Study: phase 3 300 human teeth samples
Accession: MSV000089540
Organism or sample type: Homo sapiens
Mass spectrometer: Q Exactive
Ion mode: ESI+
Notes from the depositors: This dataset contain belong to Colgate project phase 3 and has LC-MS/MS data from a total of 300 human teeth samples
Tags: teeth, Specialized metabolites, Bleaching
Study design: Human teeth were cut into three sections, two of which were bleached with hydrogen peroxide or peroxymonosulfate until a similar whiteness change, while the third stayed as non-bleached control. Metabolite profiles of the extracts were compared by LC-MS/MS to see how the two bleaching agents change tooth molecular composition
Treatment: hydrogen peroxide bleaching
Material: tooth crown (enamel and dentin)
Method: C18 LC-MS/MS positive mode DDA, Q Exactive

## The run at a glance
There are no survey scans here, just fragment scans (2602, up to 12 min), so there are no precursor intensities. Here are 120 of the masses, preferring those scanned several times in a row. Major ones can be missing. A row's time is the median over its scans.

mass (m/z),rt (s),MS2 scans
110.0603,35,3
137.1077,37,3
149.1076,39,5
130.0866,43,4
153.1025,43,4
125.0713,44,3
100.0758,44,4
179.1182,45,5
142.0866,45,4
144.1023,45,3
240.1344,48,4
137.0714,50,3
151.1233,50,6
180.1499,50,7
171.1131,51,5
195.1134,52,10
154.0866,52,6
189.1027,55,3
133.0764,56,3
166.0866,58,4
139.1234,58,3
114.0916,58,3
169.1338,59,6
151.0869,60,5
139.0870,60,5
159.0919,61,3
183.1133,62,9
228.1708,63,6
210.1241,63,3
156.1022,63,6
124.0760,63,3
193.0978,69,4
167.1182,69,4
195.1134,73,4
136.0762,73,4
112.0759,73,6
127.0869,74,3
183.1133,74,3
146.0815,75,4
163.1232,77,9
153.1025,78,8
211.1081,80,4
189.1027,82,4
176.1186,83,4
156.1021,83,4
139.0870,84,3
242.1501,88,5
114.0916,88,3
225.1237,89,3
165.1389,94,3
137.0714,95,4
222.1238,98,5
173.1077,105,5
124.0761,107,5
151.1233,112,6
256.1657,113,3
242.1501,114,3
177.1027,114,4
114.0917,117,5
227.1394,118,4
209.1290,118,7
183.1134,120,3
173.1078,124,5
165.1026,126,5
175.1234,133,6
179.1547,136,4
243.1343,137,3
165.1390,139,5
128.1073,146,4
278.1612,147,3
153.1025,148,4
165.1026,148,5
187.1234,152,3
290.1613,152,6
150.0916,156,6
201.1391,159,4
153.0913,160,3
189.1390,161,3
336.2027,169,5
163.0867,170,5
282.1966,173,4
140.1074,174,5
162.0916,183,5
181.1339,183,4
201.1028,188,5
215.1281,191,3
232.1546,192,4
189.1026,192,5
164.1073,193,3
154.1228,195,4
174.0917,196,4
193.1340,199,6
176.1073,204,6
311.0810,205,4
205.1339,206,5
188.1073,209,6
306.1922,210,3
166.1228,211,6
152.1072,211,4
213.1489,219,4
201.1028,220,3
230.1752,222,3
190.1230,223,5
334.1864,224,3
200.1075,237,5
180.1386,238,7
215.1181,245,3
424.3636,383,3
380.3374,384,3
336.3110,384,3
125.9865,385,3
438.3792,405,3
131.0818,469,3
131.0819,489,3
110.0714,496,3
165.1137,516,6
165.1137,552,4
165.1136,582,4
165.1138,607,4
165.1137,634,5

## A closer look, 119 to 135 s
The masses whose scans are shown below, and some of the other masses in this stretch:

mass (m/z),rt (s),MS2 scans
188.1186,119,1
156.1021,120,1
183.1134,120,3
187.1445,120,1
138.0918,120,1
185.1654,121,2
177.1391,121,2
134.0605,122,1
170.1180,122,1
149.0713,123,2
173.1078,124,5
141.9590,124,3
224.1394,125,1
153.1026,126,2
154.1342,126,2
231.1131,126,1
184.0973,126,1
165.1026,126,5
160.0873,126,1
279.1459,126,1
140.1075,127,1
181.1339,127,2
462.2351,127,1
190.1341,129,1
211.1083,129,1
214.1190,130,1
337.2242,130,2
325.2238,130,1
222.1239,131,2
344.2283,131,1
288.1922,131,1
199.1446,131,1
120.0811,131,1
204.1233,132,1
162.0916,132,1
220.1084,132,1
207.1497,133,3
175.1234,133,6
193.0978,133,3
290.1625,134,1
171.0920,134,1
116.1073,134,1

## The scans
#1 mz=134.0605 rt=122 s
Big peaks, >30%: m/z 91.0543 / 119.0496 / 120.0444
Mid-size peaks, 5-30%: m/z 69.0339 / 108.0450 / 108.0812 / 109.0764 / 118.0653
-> Ion formula C8H8NO+; adduct and structure open. Confidence 0.96.
Peaks: 120.0444 = C7H6NO+ (CH2 lost) | 108.0450 = C6H6NO+ (C2H2 lost) | 91.0543 = C7H7+ (HNCO lost) | 69.0339 = C4H5O+ (C4H3N lost)

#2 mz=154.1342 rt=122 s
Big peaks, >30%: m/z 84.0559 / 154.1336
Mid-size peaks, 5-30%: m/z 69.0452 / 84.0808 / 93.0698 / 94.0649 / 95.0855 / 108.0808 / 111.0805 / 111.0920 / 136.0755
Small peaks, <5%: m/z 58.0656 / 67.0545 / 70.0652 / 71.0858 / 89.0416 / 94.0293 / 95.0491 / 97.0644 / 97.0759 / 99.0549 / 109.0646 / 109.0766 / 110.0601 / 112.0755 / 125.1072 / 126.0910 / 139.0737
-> C8H16N3+; most likely C8H15N3 as [M+H]+. No structure assigned. Confidence 0.76.
Peaks: 154.1336 = C8H16N3+ precursor | 125.1072 = C7H13N2+ (CH3N lost) | 111.0920 = C6H11N2+ (C2H5N lost) | 109.0766 = C6H9N2+ (C2H7N lost) | 108.0808 = C7H10N+ (CH6N2 lost) | 97.0759 = C5H9N2+ (C3H7N lost) | 95.0855 = C7H11+ (CH5N3 lost) | 94.0649 = C6H8N+ (C2H8N2 lost) | 93.0698 = C7H9+ (CH7N3 lost) | 84.0808 = C5H10N+ (C3H6N2 lost) | 84.0559 = C3H6N3+ (C5H10 lost) | 71.0858 = C5H11+ (C3H5N3 lost) | 70.0652 = C4H8N+ (C4H8N2 lost) | 69.0452 = C3H5N2+ (C5H11N lost) | 67.0545 = C5H7+ (C3H9N3 lost) | 58.0656 = C3H8N+ (C5H8N2 lost)

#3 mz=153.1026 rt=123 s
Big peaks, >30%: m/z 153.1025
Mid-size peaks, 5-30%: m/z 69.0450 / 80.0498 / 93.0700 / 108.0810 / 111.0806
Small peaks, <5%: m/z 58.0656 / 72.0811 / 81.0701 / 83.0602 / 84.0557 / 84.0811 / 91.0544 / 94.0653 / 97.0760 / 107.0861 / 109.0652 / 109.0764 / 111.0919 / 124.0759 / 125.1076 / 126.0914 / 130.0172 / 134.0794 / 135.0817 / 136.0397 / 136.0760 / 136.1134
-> C8H13N2O+; most likely C8H12N2O as [M+H]+. No structure assigned. Confidence 0.78.
Peaks: 153.1025 = C8H13N2O+ precursor | 136.0760 = C8H10NO+ (NH3 lost) | 126.0914 = C7H12NO+ (HCN lost) | 125.1076 = C7H13N2+ (CO lost) | 124.0759 = C7H10NO+ (CH3N lost) | 111.0919 = C6H11N2+ (C2H2O lost) | 111.0806 = C7H11O+ (CH2N2 lost) | 109.0764 = C6H9N2+ (C2H4O lost) | 109.0652 = C7H9O+ (CH4N2 lost) | 108.0810 = C7H10N+ (CH3NO lost) | 97.0760 = C5H9N2+ (C3H4O lost) | 94.0653 = C6H8N+ (C2H5NO lost) | 93.0700 = C7H9+ (CH4N2O lost) | 91.0544 = C7H7+ (CH6N2O lost) | 84.0811 = C5H10N+ (C3H3NO lost) | 83.0602 = C4H7N2+ (C4H6O lost) | 81.0701 = C6H9+ (C2H4N2O lost) | 80.0498 = C5H6N+ (C3H7NO lost) | 72.0811 = C4H10N+ (C4H3NO lost) | 69.0450 = C3H5N2+ (C5H8O lost) | 58.0656 = C3H8N+ (C5H5NO lost)

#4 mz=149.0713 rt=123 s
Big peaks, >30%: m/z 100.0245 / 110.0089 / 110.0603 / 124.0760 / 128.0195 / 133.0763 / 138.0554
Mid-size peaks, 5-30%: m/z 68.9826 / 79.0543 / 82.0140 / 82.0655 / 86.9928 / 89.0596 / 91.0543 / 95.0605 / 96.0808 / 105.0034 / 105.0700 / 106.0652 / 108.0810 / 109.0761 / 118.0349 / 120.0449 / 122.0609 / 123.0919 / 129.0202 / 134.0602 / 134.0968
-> Ion formula C8H9N2O+; adduct and structure open. This scan alone may not settle the call. Much of the strong signal is not assigned to this ion.

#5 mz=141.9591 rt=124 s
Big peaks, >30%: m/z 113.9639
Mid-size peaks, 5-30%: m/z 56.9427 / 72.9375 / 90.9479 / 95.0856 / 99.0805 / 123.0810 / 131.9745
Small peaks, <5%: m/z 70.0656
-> Probably not a sample metabolite as such: iron adduct ion, FeC3H4NO2+. Confidence 0.97.

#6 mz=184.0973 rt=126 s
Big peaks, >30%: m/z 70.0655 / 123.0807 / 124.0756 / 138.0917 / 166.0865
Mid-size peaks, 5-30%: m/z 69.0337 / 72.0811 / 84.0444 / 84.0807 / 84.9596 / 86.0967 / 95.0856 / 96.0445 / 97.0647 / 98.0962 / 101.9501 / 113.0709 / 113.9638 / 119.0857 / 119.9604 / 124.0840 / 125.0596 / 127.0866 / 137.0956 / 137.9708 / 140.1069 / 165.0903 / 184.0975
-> C9H14NO3+; most likely C9H13NO3 as [M+H]+. No structure assigned. Confidence 0.78.
Peaks: 184.0975 = C9H14NO3+ precursor | 166.0865 = C9H12NO2+ (H2O lost) | 140.1069 = C8H14NO+ (CO2 lost) | 138.0917 = C8H12NO+ (CH2O2 lost) | 125.0596 = C7H9O2+ (C2H5NO lost) | 124.0756 = C7H10NO+ (C2H4O2 lost) | 123.0807 = C8H11O+ (CH3NO2 lost) | 98.0962 = C6H12N+ (C3H2O3 lost) | 97.0647 = C6H9O+ (C3H5NO2 lost) | 96.0445 = C5H6NO+ (C4H8O2 lost) | 95.0856 = C7H11+ (C2H3NO3 lost) | 86.0967 = C5H12N+ (C4H2O3 lost) | 84.0807 = C5H10N+ | 84.0444 = C4H6NO+ | 72.0811 = C4H10N+ | 70.0655 = C4H8N+ | 69.0337 = C4H5O+

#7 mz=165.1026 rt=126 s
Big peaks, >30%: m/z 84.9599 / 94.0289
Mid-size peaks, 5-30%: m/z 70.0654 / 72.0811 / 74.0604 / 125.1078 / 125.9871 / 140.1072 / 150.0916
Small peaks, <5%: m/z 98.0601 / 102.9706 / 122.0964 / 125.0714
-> Best ion formula, uncertain: C9H13N2O+. Confidence 0.75.
Peaks: 125.0714 = C6H9N2O+ (C3H4 lost) | 122.0964 = C8H12N+ (HNCO lost) | 98.0601 = C5H8NO+ (C4H5N lost) | 94.0289 = C5H4NO+ (C4H9N lost) | 74.0604 = C3H8NO+ (C6H5N lost) | 72.0811 = C4H10N+ (C5H3NO lost) | 70.0654 = C4H8N+ (C5H5NO lost)

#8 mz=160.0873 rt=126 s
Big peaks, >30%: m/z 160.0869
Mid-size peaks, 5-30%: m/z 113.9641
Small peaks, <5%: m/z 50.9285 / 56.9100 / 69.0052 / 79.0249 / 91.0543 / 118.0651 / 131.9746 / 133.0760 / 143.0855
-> Likely inorganic or metal-containing ion. This scan alone may not settle the call. Confidence 0.78.

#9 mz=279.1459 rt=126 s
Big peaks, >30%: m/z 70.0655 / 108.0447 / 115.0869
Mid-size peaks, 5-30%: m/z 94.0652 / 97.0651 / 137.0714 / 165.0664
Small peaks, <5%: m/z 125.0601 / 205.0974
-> C13H19N4O3+; most likely C13H18N4O3 as [M+H]+. No structure assigned. Confidence 0.80.
Peaks: 205.0974 = C11H13N2O2+ (C2H6N2O lost) | 165.0664 = C8H9N2O2+ | 137.0714 = C7H9N2O+ | 125.0601 = C7H9O2+ | 115.0869 = C5H11N2O+ | 108.0447 = C6H6NO+ | 97.0651 = C6H9O+ | 94.0652 = C6H8N+ | 70.0655 = C4H8N+
Candidates for C13H18N4O3 [M+H]+, with the chance of each: Cn1cccc1C(=O)NCC(=O)N1CCCC1C(N)=O (in silico), p=17% | other, p=83%

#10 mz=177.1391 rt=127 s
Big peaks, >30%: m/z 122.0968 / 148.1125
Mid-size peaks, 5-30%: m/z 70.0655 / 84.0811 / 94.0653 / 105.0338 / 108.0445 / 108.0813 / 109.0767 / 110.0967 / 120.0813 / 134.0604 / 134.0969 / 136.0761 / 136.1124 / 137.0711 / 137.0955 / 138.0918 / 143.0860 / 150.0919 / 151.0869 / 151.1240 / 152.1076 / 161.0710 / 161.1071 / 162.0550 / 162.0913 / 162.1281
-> Best ion formula, uncertain: C11H17N2+. Confidence 0.75.
Peaks: 161.1071 = C10H13N2+ (CH4 lost) | 151.1240 = C9H15N2+ (C2H2 lost) | 148.1125 = C10H14N+ (CH3N lost) | 136.1124 = C9H14N+ (C2H3N lost) | 134.0969 = C9H12N+ (C2H5N lost) | 122.0968 = C8H12N+ (C3H5N lost) | 120.0813 = C8H10N+ (C3H7N lost) | 110.0967 = C7H12N+ (C4H5N lost) | 109.0767 = C6H9N2+ (C5H8 lost) | 108.0813 = C7H10N+ (C4H7N lost) | 94.0653 = C6H8N+ (C5H9N lost) | 84.0811 = C5H10N+ (C6H7N lost) | 70.0655 = C4H8N+

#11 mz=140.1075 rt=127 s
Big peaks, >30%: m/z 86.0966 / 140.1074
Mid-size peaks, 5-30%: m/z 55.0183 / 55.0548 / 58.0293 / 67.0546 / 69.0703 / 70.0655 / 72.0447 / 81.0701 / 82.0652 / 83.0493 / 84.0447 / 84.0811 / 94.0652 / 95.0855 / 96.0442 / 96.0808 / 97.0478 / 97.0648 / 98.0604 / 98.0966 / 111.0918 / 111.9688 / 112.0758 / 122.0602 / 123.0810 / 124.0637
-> C8H14NO+; most likely C8H13NO as [M+H]+. No structure assigned. Confidence 0.83.
Peaks: 140.1074 = C8H14NO+ precursor | 123.0810 = C8H11O+ (NH3 lost) | 112.0758 = C6H10NO+ (C2H4 lost) | 98.0966 = C6H12N+ (C2H2O lost) | 98.0604 = C5H8NO+ (C3H6 lost) | 97.0648 = C6H9O+ (C2H5N lost) | 96.0808 = C6H10N+ (C2H4O lost) | 96.0442 = C5H6NO+ (C3H8 lost) | 95.0855 = C7H11+ (CH3NO lost) | 94.0652 = C6H8N+ (C2H6O lost) | 86.0966 = C5H12N+ (C3H2O lost) | 84.0811 = C5H10N+ (C3H4O lost) | 84.0447 = C4H6NO+ (C4H8 lost) | 83.0493 = C5H7O+ (C3H7N lost) | 82.0652 = C5H8N+ (C3H6O lost) | 81.0701 = C6H9+ (C2H5NO lost) | 72.0447 = C3H6NO+ (C5H8 lost) | 70.0655 = C4H8N+ (C4H6O lost) | 69.0703 = C5H9+ (C3H5NO lost) | 67.0546 = C5H7+ (C3H7NO lost) | 58.0293 = C2H4NO+ (C6H10 lost) | 55.0548 = C4H7+ (C4H7NO lost) | 55.0183 = C3H3O+ (C5H11N lost)

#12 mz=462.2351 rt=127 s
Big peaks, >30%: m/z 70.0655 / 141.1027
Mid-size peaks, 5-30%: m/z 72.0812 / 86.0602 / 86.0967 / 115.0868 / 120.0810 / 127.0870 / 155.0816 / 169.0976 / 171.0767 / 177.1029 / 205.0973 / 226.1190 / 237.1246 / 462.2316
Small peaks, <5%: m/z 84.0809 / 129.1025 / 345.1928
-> C22H32N5O6+; most likely C22H31N5O6 as [M+H]+. No structure assigned. Confidence 0.98. Likely class: Polypeptides.
Peaks: 462.2316 = C22H32N5O6+ precursor | 345.1928 = C18H25N4O3+ | 237.1246 = C12H17N2O3+ | 226.1190 = C10H16N3O3+ | 205.0973 = C11H13N2O2+ | 177.1029 = C10H13N2O+ | 171.0767 = C7H11N2O3+ | 169.0976 = C8H13N2O2+ | 155.0816 = C7H11N2O2+ | 141.1027 = C7H13N2O+ | 129.1025 = C6H13N2O+ | 127.0870 = C6H11N2O+ | 120.0810 = C8H10N+ | 115.0868 = C5H11N2O+ | 86.0967 = C5H12N+ | 86.0602 = C4H8NO+ | 84.0809 = C5H10N+ | 72.0812 = C4H10N+ | 70.0655 = C4H8N+
Candidates for C22H31N5O6 [M+H]+, with the chance of each: CC(NC(=O)C(Cc1ccccc1)NC(=O)CNC(=O)C(C)NC(=O)C1CCCN1)C(=O)O (in silico), p=21% | other, p=79%

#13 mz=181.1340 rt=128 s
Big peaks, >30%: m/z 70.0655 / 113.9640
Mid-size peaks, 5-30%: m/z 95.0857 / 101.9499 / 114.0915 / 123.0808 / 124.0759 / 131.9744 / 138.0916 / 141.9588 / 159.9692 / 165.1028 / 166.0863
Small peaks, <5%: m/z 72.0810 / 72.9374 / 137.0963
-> Best ion formula, uncertain: C10H17N2O+. Confidence 0.75.
Peaks: 165.1028 = C9H13N2O+ (CH4 lost) | 138.0916 = C8H12NO+ (C2H5N lost) | 137.0963 = C9H13O+ (CH4N2 lost) | 124.0759 = C7H10NO+ (C3H7N lost) | 123.0808 = C8H11O+ (C2H6N2 lost) | 114.0915 = C6H12NO+ (C4H5N lost) | 95.0857 = C7H11+ (C3H6N2O lost) | 72.0810 = C4H10N+ | 70.0655 = C4H8N+

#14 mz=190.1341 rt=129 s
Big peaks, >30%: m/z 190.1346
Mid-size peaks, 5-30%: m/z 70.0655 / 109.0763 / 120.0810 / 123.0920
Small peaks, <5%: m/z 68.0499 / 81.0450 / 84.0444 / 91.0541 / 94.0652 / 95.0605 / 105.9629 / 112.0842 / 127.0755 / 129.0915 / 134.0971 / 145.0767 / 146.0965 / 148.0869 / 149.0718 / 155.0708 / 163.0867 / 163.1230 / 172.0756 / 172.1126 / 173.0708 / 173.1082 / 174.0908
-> Best ion formula, uncertain: C11H16N3+. Confidence 0.56.
Peaks: 190.1346 = C11H16N3+ precursor | 173.1082 = C11H13N2+ (NH3 lost) | 163.1230 = C10H15N2+ (HCN lost) | 148.0869 = C8H10N3+ (C3H6 lost) | 146.0965 = C10H12N+ (CH4N2 lost) | 145.0767 = C9H9N2+ (C2H7N lost) | 134.0971 = C9H12N+ (C2H4N2 lost) | 123.0920 = C7H11N2+ (C4H5N lost) | 120.0810 = C8H10N+ (C3H6N2 lost) | 109.0763 = C6H9N2+ (C5H7N lost) | 95.0605 = C5H7N2+ (C6H9N lost) | 94.0652 = C6H8N+ (C5H8N2 lost) | 91.0541 = C7H7+ (C4H9N3 lost) | 81.0450 = C4H5N2+ | 70.0655 = C4H8N+ | 68.0499 = C4H6N+

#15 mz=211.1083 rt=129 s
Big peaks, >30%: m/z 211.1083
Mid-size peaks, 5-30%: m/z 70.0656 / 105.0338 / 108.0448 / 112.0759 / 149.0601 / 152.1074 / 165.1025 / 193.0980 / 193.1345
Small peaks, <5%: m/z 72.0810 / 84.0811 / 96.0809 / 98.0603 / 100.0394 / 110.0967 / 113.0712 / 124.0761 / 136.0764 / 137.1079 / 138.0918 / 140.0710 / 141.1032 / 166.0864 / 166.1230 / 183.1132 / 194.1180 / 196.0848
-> Ion formula C10H15N2O3+; adduct and structure open. Confidence 0.99.
Peaks: 211.1083 = C10H15N2O3+ precursor | 196.0848 = C9H12N2O3+• | 193.0980 = C10H13N2O2+ (H2O lost) | 183.1132 = C9H15N2O2+ (CO lost) | 166.0864 = C9H12NO2+ (CH3NO lost) | 165.1025 = C9H13N2O+ (CH2O2 lost) | 152.1074 = C9H14NO+ (CHNO2 lost) | 149.0601 = C9H9O2+ (CH6N2O lost) | 141.1032 = C7H13N2O+ (C3H2O2 lost) | 140.0710 = C7H10NO2+ (C3H5NO lost) | 138.0918 = C8H12NO+ (C2H3NO2 lost) | 137.1079 = C8H13N2+ (C2H2O3 lost) | 136.0764 = C8H10NO+ (C2H5NO2 lost) | 124.0761 = C7H10NO+ (C3H5NO2 lost) | 113.0712 = C5H9N2O+ (C5H6O2 lost) | 112.0759 = C6H10NO+ (C4H5NO2 lost) | 110.0967 = C7H12N+ | 108.0448 = C6H6NO+ | 105.0338 = C7H5O+ | 100.0394 = C4H6NO2+ | 98.0603 = C5H8NO+ | 96.0809 = C6H10N+ | 84.0811 = C5H10N+ | 72.0810 = C4H10N+ | 70.0656 = C4H8N+

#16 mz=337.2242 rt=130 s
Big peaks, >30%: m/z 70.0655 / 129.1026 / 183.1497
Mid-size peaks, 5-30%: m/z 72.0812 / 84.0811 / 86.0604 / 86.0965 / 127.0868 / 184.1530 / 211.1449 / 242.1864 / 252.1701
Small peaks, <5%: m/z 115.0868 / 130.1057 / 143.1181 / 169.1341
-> Best ion formula, uncertain: C17H29N4O3+. This ion alone may not settle the call. Confidence 0.54.
Peaks: 242.1864 = C12H24N3O2+ (C5H5NO lost) | 211.1449 = C11H19N2O2+ | 183.1497 = C10H19N2O+ | 169.1341 = C9H17N2O+ | 143.1181 = C7H15N2O+ | 129.1026 = C6H13N2O+ | 127.0868 = C6H11N2O+ | 115.0868 = C5H11N2O+ | 86.0965 = C5H12N+ | 86.0604 = C4H8NO+ | 84.0811 = C5H10N+ | 72.0812 = C4H10N+ | 70.0655 = C4H8N+

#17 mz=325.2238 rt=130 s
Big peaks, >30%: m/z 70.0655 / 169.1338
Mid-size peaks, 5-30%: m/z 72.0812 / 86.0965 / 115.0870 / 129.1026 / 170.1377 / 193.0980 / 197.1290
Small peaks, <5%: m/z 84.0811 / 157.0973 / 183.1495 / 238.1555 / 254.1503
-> C16H29N4O3+; most likely C16H28N4O3 as [M+H]+. No structure assigned. Confidence 0.89.
Peaks: 254.1503 = C12H20N3O3+ (C4H9N lost) | 238.1555 = C12H20N3O2+ (C4H9NO lost) | 197.1290 = C10H17N2O2+ | 193.0980 = C10H13N2O2+ | 183.1495 = C10H19N2O+ | 169.1338 = C9H17N2O+ | 157.0973 = C7H13N2O2+ | 129.1026 = C6H13N2O+ | 115.0870 = C5H11N2O+ | 86.0965 = C5H12N+ | 84.0811 = C5H10N+ | 72.0812 = C4H10N+ | 70.0655 = C4H8N+

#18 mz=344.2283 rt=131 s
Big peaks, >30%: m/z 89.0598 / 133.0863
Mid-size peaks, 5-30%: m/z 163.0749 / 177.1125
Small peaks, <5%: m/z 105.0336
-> C14H30O8, seen as [M+NH4]+; assigned to heptaethylene glycol, OCCOCCOCCOCCOCCOCCOCCO. Confidence 0.95. Likely class: Organooxygen compounds.
Peaks: 177.1125 = C8H17O4+ | 163.0749 = C10H11O2+ | 133.0863 = C6H13O3+ | 105.0336 = C7H5O+ | 89.0598 = C4H9O2+
Candidates for C14H30O8 [M+NH4]+, with the chance of each: heptaethylene glycol, OCCOCCOCCOCCOCCOCCOCCO, p=95% | other, p=5%

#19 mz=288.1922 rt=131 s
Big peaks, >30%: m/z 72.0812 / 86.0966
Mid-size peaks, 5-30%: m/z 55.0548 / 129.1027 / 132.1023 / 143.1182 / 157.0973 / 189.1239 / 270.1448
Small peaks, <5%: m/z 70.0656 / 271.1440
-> C13H26N3O4+; most likely C13H25N3O4 as [M+H]+. No structure assigned. Confidence 1.00. Likely class: Polypeptides.
Peaks: 189.1239 = C8H17N2O3+ (C5H9NO lost) | 157.0973 = C7H13N2O2+ | 143.1182 = C7H15N2O+ | 132.1023 = C6H14NO2+ | 129.1027 = C6H13N2O+ | 86.0966 = C5H12N+ | 72.0812 = C4H10N+ | 70.0656 = C4H8N+ | 55.0548 = C4H7+
Candidates for C13H25N3O4 [M+H]+, with the chance of each: Val-Gly-Ile, CCC(C)C(NC(=O)CNC(=O)C(N)C(C)C)C(=O)O, p=36% | Val-Gly-Leu, CC(C)CC(NC(=O)CNC(=O)C(N)C(C)C)C(=O)O, p=9% | other, p=55%

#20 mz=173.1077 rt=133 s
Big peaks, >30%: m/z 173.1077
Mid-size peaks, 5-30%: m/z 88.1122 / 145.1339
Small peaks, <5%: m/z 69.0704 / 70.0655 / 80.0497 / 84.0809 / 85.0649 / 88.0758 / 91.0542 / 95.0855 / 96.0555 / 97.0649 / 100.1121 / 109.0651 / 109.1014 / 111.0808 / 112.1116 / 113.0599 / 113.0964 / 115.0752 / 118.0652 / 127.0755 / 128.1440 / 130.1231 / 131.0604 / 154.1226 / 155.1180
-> Ion formula C11H13N2+; adduct and structure open. This scan alone may not settle the call.

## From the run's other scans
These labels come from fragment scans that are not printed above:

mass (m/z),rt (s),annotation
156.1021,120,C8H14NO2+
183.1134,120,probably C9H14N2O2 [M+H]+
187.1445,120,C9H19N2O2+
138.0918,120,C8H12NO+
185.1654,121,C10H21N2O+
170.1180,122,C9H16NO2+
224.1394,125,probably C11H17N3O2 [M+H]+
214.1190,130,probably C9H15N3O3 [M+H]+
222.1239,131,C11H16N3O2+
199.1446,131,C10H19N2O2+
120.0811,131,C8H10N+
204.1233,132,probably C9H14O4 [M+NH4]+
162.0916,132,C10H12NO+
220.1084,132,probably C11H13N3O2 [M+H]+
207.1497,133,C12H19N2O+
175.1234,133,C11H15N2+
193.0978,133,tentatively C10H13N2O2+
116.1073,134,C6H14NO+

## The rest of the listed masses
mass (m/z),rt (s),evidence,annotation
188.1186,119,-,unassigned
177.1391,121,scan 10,tentatively C11H17N2+
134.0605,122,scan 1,C8H8NO+
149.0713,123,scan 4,probably C8H9N2O+ (the spectrum may be mixed)
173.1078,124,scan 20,probably C11H13N2+
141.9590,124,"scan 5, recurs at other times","probably an iron adduct ion (perhaps background, or a peak's tail)"
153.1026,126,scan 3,probably C8H12N2O [M+H]+
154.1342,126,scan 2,probably C8H15N3 [M+H]+
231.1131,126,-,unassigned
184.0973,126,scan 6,probably C9H13NO3 [M+H]+
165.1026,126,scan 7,tentatively C9H13N2O+
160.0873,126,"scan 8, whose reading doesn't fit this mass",unassigned
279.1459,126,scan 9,probably C13H18N4O3 [M+H]+
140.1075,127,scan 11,probably C8H13NO [M+H]+
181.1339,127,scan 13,tentatively C10H17N2O+
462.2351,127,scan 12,probably C22H31N5O6 [M+H]+
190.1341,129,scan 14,tentatively C11H16N3+
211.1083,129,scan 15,C10H15N2O3+
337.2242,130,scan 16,tentatively C17H29N4O3+
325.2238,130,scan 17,probably C16H28N4O3 [M+H]+
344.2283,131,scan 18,"heptaethylene glycol, C14H30O8 [M+NH4]+, usually a lab contaminant"
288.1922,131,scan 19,probably C13H25N3O4 [M+H]+
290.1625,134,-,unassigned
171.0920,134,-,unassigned